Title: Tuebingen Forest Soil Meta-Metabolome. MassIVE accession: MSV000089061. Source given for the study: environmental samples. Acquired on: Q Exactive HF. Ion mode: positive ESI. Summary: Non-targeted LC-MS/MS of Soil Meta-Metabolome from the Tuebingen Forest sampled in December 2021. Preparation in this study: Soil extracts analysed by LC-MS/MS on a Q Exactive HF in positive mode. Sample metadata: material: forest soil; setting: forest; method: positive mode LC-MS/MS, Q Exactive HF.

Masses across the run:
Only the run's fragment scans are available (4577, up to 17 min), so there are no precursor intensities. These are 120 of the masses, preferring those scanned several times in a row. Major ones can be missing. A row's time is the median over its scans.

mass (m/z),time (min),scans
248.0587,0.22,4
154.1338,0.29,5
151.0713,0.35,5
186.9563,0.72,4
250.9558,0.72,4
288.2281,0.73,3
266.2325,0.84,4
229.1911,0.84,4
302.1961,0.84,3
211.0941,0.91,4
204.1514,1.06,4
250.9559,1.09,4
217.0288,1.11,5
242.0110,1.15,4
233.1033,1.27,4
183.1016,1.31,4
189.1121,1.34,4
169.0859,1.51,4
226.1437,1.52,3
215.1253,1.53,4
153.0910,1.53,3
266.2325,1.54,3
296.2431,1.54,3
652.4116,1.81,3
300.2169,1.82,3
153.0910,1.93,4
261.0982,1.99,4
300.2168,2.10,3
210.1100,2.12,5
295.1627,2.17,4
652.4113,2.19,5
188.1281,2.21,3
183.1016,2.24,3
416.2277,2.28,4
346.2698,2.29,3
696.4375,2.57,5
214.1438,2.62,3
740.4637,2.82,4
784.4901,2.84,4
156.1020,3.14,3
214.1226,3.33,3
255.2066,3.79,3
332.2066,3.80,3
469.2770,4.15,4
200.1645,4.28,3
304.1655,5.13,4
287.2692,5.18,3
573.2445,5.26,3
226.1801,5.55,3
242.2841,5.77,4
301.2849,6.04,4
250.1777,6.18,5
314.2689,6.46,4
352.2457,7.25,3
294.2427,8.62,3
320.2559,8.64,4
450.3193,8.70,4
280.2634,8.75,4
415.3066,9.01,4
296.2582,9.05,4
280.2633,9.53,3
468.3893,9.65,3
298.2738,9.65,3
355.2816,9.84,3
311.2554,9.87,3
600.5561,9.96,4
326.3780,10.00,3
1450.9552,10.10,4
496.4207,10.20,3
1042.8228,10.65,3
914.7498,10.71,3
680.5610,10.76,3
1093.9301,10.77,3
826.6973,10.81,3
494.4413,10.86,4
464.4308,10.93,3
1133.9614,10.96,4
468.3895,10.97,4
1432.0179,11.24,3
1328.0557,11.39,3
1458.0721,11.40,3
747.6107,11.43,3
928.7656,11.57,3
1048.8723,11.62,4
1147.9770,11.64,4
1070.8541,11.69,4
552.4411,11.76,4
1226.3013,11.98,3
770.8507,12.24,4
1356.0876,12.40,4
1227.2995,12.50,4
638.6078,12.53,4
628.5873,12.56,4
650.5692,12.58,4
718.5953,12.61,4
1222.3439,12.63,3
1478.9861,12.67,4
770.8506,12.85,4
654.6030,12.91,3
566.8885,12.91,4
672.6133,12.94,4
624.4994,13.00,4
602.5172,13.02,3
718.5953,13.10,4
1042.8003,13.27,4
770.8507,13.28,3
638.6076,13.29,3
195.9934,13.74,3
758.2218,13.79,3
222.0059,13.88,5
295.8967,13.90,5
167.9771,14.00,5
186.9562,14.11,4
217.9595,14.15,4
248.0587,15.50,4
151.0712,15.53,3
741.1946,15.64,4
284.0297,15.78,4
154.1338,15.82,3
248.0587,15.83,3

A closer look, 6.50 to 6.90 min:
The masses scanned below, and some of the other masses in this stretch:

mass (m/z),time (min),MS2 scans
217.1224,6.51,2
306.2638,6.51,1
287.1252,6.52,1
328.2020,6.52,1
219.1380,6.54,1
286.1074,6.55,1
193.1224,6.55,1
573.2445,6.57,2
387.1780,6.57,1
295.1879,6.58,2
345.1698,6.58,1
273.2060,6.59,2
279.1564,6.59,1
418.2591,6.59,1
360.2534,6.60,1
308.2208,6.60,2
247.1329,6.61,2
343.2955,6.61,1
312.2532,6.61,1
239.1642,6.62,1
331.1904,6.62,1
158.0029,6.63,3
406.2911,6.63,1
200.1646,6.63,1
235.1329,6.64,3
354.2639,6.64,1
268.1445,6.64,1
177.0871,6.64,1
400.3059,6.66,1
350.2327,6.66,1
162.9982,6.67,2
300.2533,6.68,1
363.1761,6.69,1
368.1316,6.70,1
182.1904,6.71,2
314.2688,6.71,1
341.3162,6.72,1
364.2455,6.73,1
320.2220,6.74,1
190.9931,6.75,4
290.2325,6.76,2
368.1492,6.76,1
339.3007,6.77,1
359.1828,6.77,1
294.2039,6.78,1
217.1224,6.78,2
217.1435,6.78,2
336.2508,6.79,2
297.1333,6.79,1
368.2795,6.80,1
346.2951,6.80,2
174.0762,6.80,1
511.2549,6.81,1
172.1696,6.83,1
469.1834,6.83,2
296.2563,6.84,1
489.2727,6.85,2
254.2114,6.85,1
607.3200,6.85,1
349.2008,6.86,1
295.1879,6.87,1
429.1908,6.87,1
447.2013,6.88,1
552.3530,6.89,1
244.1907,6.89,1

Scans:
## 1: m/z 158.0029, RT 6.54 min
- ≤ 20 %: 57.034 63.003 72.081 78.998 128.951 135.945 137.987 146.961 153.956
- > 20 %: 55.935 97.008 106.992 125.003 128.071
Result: No confident match or formula.

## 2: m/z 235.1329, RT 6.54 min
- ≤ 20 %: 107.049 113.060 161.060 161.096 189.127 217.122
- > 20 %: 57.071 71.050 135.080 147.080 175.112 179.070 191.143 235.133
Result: Likely formula C14H18O3 ([M+H]+, ion C14H19O3+).
Fragment ions:
- 57.071 = C4H9+ (C10H10O3 lost)
- 71.050 = C4H7O+ (C10H12O2 lost)
- 107.049 = C7H7O+ (C7H12O2 lost)
- 113.060 = C6H9O2+ (C8H10O lost)
- 135.080 = C9H11O+ (C5H8O2 lost)
- 147.080 = C10H11O+ (C4H8O2 lost)
- 161.060 = C10H9O2+ (C4H10O lost)
- 161.096 = C11H13O+ (C3H6O2 lost)
- 175.112 = C12H15O+ (C2H4O2 lost)
- 179.070 = C10H11O3+ (C4H8 lost)
- 189.127 = C13H17O+ (CH2O2 lost)
- 191.143 = C13H19O+ (CO2 lost)
- 217.122 = C14H17O2+ (H2O lost)
- 235.133 = C14H19O3+ precursor

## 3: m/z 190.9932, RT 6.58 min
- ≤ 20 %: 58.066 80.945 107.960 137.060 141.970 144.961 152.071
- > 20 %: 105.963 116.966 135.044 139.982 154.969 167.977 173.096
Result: Likely inorganic or metal-containing ion.

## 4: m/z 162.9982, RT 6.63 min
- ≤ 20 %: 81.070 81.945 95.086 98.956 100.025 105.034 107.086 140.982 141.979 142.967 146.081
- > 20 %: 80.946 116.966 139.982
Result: Likely inorganic or metal-containing ion.

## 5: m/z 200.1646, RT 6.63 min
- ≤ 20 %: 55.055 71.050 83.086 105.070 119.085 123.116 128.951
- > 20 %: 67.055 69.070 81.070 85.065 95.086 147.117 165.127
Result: Composition C11H22NO2+; not identified further.
Fragment ions:
- 55.055 = C4H7+ (C7H15NO2 lost)
- 67.055 = C5H7+ (C6H15NO2 lost)
- 69.070 = C5H9+ (C6H13NO2 lost)
- 71.050 = C4H7O+ (C7H15NO lost)
- 81.070 = C6H9+ (C5H13NO2 lost)
- 83.086 = C6H11+ (C5H11NO2 lost)
- 85.065 = C5H9O+ (C6H13NO lost)
- 95.086 = C7H11+ (C4H11NO2 lost)
- 105.070 = C8H9+
- 119.085 = C9H11+
- 123.116 = C9H15+ (C2H7NO2 lost)
- 147.117 = C11H15+ (2 H2O + NH3 lost)
- 165.127 = C11H17O+ (H2O + NH3 lost)

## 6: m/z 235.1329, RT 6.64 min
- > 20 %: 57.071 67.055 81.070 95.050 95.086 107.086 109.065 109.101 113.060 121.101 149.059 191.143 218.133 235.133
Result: Composition C14H19O3+; not identified further.
Fragment ions:
- 57.071 = C4H9+ (C10H10O3 lost)
- 67.055 = C5H7+ (C9H12O3 lost)
- 81.070 = C6H9+ (C8H10O3 lost)
- 95.050 = C6H7O+ (C8H12O2 lost)
- 95.086 = C7H11+ (C7H8O3 lost)
- 107.086 = C8H11+ (C6H8O3 lost)
- 109.065 = C7H9O+ (C7H10O2 lost)
- 109.101 = C8H13+ (C6H6O3 lost)
- 113.060 = C6H9O2+ (C8H10O lost)
- 121.101 = C9H13+ (C5H6O3 lost)
- 191.143 = C13H19O+ (CO2 lost)
- 235.133 = C14H19O3+ precursor

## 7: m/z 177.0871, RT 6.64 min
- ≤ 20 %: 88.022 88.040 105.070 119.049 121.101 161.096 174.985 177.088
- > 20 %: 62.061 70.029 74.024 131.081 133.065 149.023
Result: Likely formula C6H12N2O4 ([M+H]+, ion C6H13N2O4+). Class: Carboxylic acids and derivatives.
Fragment ions:
- 62.061 = C2H8NO+ (C4H5NO3 lost)
- 70.029 = C3H4NO+ (C3H9NO3 lost)
- 74.024 = C2H4NO2+ (C4H9NO2 lost)
- 88.040 = C3H6NO2+ (C3H7NO2 lost)
- 131.081 = C5H11N2O2+ (CH2O2 lost)
- 177.088 = C6H13N2O4+ precursor

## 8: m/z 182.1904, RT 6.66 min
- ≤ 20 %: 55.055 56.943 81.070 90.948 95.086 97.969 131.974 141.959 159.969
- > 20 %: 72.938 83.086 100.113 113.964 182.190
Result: Best ion formula, uncertain: C12H24N+.

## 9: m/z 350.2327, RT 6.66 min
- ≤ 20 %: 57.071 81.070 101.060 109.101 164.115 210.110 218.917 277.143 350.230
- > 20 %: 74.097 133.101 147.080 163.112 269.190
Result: Best ion formula, uncertain: C20H32NO4+.
Fragment ions:
- 57.071 = C4H9+
- 81.070 = C6H9+
- 101.060 = C5H9O2+
- 109.101 = C8H13+
- 133.101 = C10H13+
- 147.080 = C10H11O+
- 163.112 = C11H15O+ (C9H17NO3 lost)
- 269.190 = C19H25O+
- 350.230 = C20H32NO4+ precursor

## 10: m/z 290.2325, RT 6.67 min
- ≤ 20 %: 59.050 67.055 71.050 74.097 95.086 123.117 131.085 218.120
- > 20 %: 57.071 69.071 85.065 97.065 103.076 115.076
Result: Likely formula C15H28O4 ([M+NH4]+, ion C15H32NO4+).
Fragment ions:
- 57.071 = C4H9+
- 59.050 = C3H7O+
- 67.055 = C5H7+
- 69.071 = C5H9+
- 71.050 = C4H7O+
- 85.065 = C5H9O+
- 95.086 = C7H11+
- 97.065 = C6H9O+
- 103.076 = C5H11O2+ (C10H21NO2 lost)
- 115.076 = C6H11O2+ (C9H21NO2 lost)
- 123.117 = C9H15+
- 131.085 = C10H11+

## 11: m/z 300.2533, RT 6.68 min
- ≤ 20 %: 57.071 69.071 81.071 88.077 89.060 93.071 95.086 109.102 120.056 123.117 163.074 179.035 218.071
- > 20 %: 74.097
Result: Likely formula C17H33NO3 ([M+H]+, ion C17H34NO3+).
Fragment ions:
- 57.071 = C4H9+
- 69.071 = C5H9+
- 74.097 = C4H12N+
- 81.071 = C6H9+
- 88.077 = C4H10NO+
- 93.071 = C7H9+
- 95.086 = C7H11+
- 109.102 = C8H13+ (C9H21NO3 lost)
- 123.117 = C9H15+ (C8H19NO3 lost)

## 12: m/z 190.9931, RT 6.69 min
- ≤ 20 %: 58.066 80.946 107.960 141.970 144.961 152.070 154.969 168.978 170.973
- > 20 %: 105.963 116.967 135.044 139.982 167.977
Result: Likely inorganic or metal-containing ion.

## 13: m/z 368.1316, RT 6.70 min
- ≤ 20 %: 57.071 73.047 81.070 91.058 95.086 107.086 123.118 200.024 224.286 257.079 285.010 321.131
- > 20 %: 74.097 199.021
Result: Low-mass fragments fit 123.118 C9H15+, 107.086 C8H11+, 95.086 C7H11+, 81.070 C6H9+, 74.097 C4H12N+, 57.071 C4H9+. Candidate ion formulas, none certain: C21H22NO3S+ 0.45; C15H23NNaO8+ 0.31.

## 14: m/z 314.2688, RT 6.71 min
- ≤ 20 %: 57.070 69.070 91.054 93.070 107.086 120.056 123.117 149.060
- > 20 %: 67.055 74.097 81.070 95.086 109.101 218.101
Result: Composition C18H36NO3+; not identified further.
Fragment ions:
- 57.070 = C4H9+
- 67.055 = C5H7+
- 69.070 = C5H9+
- 81.070 = C6H9+
- 91.054 = C7H7+
- 93.070 = C7H9+
- 95.086 = C7H11+
- 107.086 = C8H11+
- 109.101 = C8H13+
- 123.117 = C9H15+ (C9H21NO3 lost)

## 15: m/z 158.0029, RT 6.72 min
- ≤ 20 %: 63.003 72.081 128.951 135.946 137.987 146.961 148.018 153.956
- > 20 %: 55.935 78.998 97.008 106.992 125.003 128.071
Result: No confident match or formula.

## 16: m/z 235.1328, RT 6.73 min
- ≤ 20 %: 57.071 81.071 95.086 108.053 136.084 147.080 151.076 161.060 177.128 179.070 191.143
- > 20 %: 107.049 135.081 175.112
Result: Likely formula C14H18O3 ([M+H]+, ion C14H19O3+).
Fragment ions:
- 57.071 = C4H9+ (C10H10O3 lost)
- 81.071 = C6H9+ (C8H10O3 lost)
- 95.086 = C7H11+ (C7H8O3 lost)
- 107.049 = C7H7O+ (C7H12O2 lost)
- 135.081 = C9H11O+ (C5H8O2 lost)
- 147.080 = C10H11O+ (C4H8O2 lost)
- 151.076 = C9H11O2+ (C5H8O lost)
- 161.060 = C10H9O2+ (C4H10O lost)
- 175.112 = C12H15O+ (C2H4O2 lost)
- 177.128 = C12H17O+ (C2H2O2 lost)
- 179.070 = C10H11O3+ (C4H8 lost)
- 191.143 = C13H19O+ (CO2 lost)

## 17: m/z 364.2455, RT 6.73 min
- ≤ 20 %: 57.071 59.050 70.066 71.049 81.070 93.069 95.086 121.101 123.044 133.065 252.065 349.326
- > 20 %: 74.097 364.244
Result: Best ion formula, uncertain: C19H35NNaO4+. This ion alone may not settle the call.
Fragment ions:
- 57.071 = C4H9+
- 59.050 = C3H7O+
- 70.066 = C4H8N+
- 71.049 = C4H7O+
- 74.097 = C4H12N+
- 81.070 = C6H9+
- 93.069 = C7H9+
- 95.086 = C7H11+
- 121.101 = C9H13+
- 123.044 = C7H7O2+
- 133.065 = C9H9O+
- 364.244 = C19H35NNaO4+ precursor

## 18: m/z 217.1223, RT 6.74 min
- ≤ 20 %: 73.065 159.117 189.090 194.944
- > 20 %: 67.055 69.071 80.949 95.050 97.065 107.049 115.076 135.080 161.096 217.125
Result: Composition C14H17O2+; not identified further.
Fragment ions:
- 67.055 = C5H7+ (C9H10O2 lost)
- 69.071 = C5H9+ (C9H8O2 lost)
- 73.065 = C4H9O+ (C10H8O lost)
- 95.050 = C6H7O+ (C8H10O lost)
- 97.065 = C6H9O+ (C8H8O lost)
- 107.049 = C7H7O+ (C7H10O lost)
- 115.076 = C6H11O2+ (C8H6 lost)
- 135.080 = C9H11O+ (C5H6O lost)
- 159.117 = C12H15+ (C2H2O2 lost)
- 217.125 = C14H17O2+ precursor

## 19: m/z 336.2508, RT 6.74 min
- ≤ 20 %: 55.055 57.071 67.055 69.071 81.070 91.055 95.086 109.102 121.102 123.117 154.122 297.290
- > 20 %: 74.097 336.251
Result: Composition C18H35NNaO3+; not identified further. This ion alone may not settle the call.
Fragment ions:
- 55.055 = C4H7+
- 57.071 = C4H9+
- 67.055 = C5H7+
- 69.071 = C5H9+
- 74.097 = C4H12N+
- 81.070 = C6H9+
- 91.055 = C7H7+
- 95.086 = C7H11+
- 109.102 = C8H13+
- 121.102 = C9H13+
- 123.117 = C9H15+
- 154.122 = C9H16NO+ (C9H19NaO2 lost)
- 336.251 = C18H35NNaO3+ precursor

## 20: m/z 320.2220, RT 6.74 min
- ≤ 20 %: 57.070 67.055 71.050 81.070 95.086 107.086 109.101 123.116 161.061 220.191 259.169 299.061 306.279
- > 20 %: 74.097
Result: Composition C19H30NO3+; not identified further.
Fragment ions:
- 57.070 = C4H9+
- 67.055 = C5H7+
- 71.050 = C4H7O+
- 74.097 = C4H12N+
- 81.070 = C6H9+
- 95.086 = C7H11+
- 107.086 = C8H11+
- 109.101 = C8H13+
- 123.116 = C9H15+ (C10H15NO3 lost)
- 161.061 = C10H9O2+ (C9H21NO lost)
- 220.191 = C11H26NO3+ (C8H4 lost)

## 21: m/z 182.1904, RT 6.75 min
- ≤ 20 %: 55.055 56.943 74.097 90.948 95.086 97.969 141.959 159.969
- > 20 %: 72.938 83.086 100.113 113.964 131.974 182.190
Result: Best ion formula, uncertain: C12H24N+.

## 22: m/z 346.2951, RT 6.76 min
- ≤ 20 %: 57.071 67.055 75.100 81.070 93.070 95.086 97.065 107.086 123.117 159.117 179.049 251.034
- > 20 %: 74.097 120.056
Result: Composition C19H40NO4+; not identified further.
Fragment ions:
- 57.071 = C4H9+
- 67.055 = C5H7+
- 81.070 = C6H9+
- 93.070 = C7H9+
- 95.086 = C7H11+
- 97.065 = C6H9O+
- 107.086 = C8H11+
- 123.117 = C9H15+
- 159.117 = C12H15+

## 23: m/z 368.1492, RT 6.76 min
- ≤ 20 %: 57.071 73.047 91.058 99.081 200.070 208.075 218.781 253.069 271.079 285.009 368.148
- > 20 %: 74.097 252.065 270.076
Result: Best ion formula, uncertain: C21H22NO5+. This ion alone may not settle the call.
Fragment ions:
- 57.071 = C4H9+
- 74.097 = C4H12N+
- 99.081 = C6H11O+
- 252.065 = C15H10NO3+ (C6H12O2 lost)
- 270.076 = C15H12NO4+ (C6H10O lost)
- 368.148 = C21H22NO5+ precursor

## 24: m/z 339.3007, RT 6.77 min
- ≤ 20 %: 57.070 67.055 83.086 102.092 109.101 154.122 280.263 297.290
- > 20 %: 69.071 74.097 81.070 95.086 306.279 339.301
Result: Low-mass fragments fit 109.101 C8H13+, 102.092 C5H12NO+, 95.086 C7H11+, 83.086 C6H11+, 81.070 C6H9+, 74.097 C4H12N+, 69.071 C5H9+, 67.055 C5H7+, 57.070 C4H9+.

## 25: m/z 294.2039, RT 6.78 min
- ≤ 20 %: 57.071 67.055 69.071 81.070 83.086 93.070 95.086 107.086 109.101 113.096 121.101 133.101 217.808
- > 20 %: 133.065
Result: Low-mass fragments fit 109.101 C8H13+, 95.086 C7H11+, 93.070 C7H9+, 83.086 C6H11+, 81.070 C6H9+, 67.055 C5H7+.

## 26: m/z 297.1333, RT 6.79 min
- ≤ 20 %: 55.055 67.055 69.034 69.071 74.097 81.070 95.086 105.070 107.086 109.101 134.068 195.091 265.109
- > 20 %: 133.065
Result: Likely formula C15H20O6 ([M+H]+, ion C15H21O6+).
Fragment ions:
- 67.055 = C5H7+
- 69.034 = C4H5O+
- 69.071 = C5H9+
- 81.070 = C6H9+
- 95.086 = C7H11+
- 107.086 = C8H11+ (C7H10O6 lost)
- 133.065 = C9H9O+ (C6H12O5 lost)
- 265.109 = C14H17O5+ (CH4O lost)

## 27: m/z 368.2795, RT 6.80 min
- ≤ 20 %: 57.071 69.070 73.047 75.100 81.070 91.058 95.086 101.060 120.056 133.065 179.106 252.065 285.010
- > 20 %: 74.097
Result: Composition C21H38NO4+; not identified further.
Fragment ions:
- 57.071 = C4H9+
- 74.097 = C4H12N+
- 81.070 = C6H9+

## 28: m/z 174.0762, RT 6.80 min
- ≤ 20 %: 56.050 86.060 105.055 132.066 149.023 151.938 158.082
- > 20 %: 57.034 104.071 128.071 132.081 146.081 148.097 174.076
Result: Composition C7H12NO4+; not identified further.
Fragment ions:
- 56.050 = C3H6N+ (C4H6O4 lost)
- 57.034 = C3H5O+ (C4H7NO3 lost)
- 86.060 = C4H8NO+ (C3H4O3 lost)
- 104.071 = C4H10NO2+ (C3H2O2 lost)
- 105.055 = C4H9O3+ (C3H3NO lost)
- 128.071 = C6H10NO2+ (CH2O2 lost)
- 132.066 = C5H10NO3+ (C2H2O lost)
- 146.081 = C6H12NO3+ (CO lost)
- 174.076 = C7H12NO4+ precursor

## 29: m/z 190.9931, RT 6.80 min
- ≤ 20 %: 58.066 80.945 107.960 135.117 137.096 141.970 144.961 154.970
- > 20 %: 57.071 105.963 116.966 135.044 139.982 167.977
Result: Likely inorganic or metal-containing ion.

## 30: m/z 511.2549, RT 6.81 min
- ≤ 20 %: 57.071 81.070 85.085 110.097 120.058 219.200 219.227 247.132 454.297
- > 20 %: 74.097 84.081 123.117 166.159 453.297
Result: Low-mass fragments fit 166.159 C11H20N+, 123.117 C9H15+, 110.097 C7H12N+, 84.081 C5H10N+, 81.070 C6H9+, 74.097 C4H12N+.

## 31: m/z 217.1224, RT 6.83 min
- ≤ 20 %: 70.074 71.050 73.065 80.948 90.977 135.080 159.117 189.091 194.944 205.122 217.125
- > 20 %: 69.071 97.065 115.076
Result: Composition C14H17O2+; not identified further.
Fragment ions:
- 69.071 = C5H9+ (C9H8O2 lost)
- 71.050 = C4H7O+ (C10H10O lost)
- 73.065 = C4H9O+ (C10H8O lost)
- 97.065 = C6H9O+ (C8H8O lost)
- 115.076 = C6H11O2+ (C8H6 lost)
- 135.080 = C9H11O+ (C5H6O lost)
- 159.117 = C12H15+ (C2H2O2 lost)
- 189.091 = C12H13O2+ (C2H4 lost)
- 217.125 = C14H17O2+ precursor

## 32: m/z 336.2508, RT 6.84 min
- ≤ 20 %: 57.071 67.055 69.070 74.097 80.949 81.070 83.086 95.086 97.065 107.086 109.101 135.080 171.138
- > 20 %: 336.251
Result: Best ion formula, uncertain: C18H35NNaO3+. This ion alone may not settle the call.
Fragment ions:
- 57.071 = C4H9+
- 67.055 = C5H7+
- 69.070 = C5H9+
- 74.097 = C4H12N+
- 81.070 = C6H9+
- 83.086 = C6H11+
- 95.086 = C7H11+
- 97.065 = C6H9O+
- 107.086 = C8H11+
- 109.101 = C8H13+
- 135.080 = C9H11O+
- 171.138 = C10H19O2+ (C8H16NNaO lost)
- 336.251 = C18H35NNaO3+ precursor

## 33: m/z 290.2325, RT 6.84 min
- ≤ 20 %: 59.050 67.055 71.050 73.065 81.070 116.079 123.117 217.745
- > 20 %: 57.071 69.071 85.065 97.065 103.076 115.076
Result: Likely formula C15H28O4 ([M+NH4]+, ion C15H32NO4+).
Fragment ions:
- 57.071 = C4H9+
- 59.050 = C3H7O+
- 67.055 = C5H7+
- 69.071 = C5H9+
- 71.050 = C4H7O+
- 73.065 = C4H9O+
- 81.070 = C6H9+
- 85.065 = C5H9O+
- 97.065 = C6H9O+
- 103.076 = C5H11O2+ (C10H21NO2 lost)
- 115.076 = C6H11O2+ (C9H21NO2 lost)
- 123.117 = C9H15+

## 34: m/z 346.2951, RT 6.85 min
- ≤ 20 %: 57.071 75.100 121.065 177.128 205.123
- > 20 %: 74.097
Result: Best ion formula, uncertain: C19H40NO4+.
Fragment ions:
- 57.071 = C4H9+
- 74.097 = C4H12N+

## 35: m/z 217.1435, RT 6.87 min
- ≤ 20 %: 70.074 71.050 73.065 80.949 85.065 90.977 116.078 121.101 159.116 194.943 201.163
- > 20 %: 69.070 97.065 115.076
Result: Composition C11H21O4+; not identified further.
Fragment ions:
- 69.070 = C5H9+ (C6H12O4 lost)
- 71.050 = C4H7O+ (C7H14O3 lost)
- 73.065 = C4H9O+ (C7H12O3 lost)
- 97.065 = C6H9O+ (C5H12O3 lost)
- 115.076 = C6H11O2+ (C5H10O2 lost)

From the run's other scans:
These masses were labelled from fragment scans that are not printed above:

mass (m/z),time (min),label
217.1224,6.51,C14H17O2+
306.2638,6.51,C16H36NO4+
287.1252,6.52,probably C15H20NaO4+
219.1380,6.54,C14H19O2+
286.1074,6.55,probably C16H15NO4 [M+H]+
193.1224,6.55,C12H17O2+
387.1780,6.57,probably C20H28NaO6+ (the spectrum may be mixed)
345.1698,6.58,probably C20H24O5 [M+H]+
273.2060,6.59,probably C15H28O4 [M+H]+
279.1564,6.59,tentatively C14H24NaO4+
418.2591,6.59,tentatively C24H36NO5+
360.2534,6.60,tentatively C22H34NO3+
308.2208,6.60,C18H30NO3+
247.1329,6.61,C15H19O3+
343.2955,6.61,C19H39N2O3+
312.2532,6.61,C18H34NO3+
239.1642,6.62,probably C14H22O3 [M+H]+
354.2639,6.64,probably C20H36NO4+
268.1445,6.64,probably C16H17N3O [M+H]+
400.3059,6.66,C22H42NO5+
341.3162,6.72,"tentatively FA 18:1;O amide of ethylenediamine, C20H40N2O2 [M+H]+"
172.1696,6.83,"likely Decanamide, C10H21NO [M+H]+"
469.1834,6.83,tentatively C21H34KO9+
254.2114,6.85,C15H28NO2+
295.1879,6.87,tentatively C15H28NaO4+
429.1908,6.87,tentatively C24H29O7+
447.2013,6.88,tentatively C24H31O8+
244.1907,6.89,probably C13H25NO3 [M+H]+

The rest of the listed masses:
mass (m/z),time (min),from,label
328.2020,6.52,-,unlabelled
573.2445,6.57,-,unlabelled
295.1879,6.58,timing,probably [M+Na]+ of the molecule that gives 273.2060 (C15H28O4)
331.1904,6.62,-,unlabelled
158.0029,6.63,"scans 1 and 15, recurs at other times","unlabelled (perhaps background, or a peak's tail)"
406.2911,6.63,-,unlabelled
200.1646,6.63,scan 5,C11H22NO2+
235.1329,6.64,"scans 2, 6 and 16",probably C14H18O3 [M+H]+
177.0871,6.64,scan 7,probably C6H12N2O4 [M+H]+
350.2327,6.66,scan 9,tentatively C20H32NO4+
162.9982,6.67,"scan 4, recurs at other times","probably an inorganic or metal-containing ion (perhaps background, or a peak's tail)"
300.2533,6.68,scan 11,probably C17H33NO3 [M+H]+
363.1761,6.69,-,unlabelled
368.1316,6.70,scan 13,unlabelled
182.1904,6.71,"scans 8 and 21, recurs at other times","tentatively C12H24N+ (perhaps background, or a peak's tail)"
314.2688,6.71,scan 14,C18H36NO3+
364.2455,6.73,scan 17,tentatively C19H35NNaO4+
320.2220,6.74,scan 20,C19H30NO3+
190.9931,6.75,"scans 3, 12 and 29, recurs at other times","probably an inorganic or metal-containing ion (perhaps background, or a peak's tail)"
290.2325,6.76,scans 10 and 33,probably C15H28O4 [M+NH4]+
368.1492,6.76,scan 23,tentatively C21H22NO5+
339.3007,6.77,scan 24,unlabelled
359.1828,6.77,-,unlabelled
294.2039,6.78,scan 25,unlabelled
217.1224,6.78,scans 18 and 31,C14H17O2+
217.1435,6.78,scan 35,C11H21O4+
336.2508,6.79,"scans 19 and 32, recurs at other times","probably C18H35NNaO3+ (perhaps background, or a peak's tail)"
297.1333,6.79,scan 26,probably C15H20O6 [M+H]+
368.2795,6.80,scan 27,C21H38NO4+
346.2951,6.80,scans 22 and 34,C19H40NO4+
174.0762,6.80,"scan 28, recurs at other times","C7H12NO4+ (perhaps background, or a peak's tail)"
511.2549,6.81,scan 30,unlabelled
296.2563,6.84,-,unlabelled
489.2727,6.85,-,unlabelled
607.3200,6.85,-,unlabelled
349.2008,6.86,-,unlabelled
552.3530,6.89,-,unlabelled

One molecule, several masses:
- At 6.59 min, 2 masses probably come from one molecule, C15H28O4: 273.2060 [M+H]+ and 295.1879 [M+Na]+.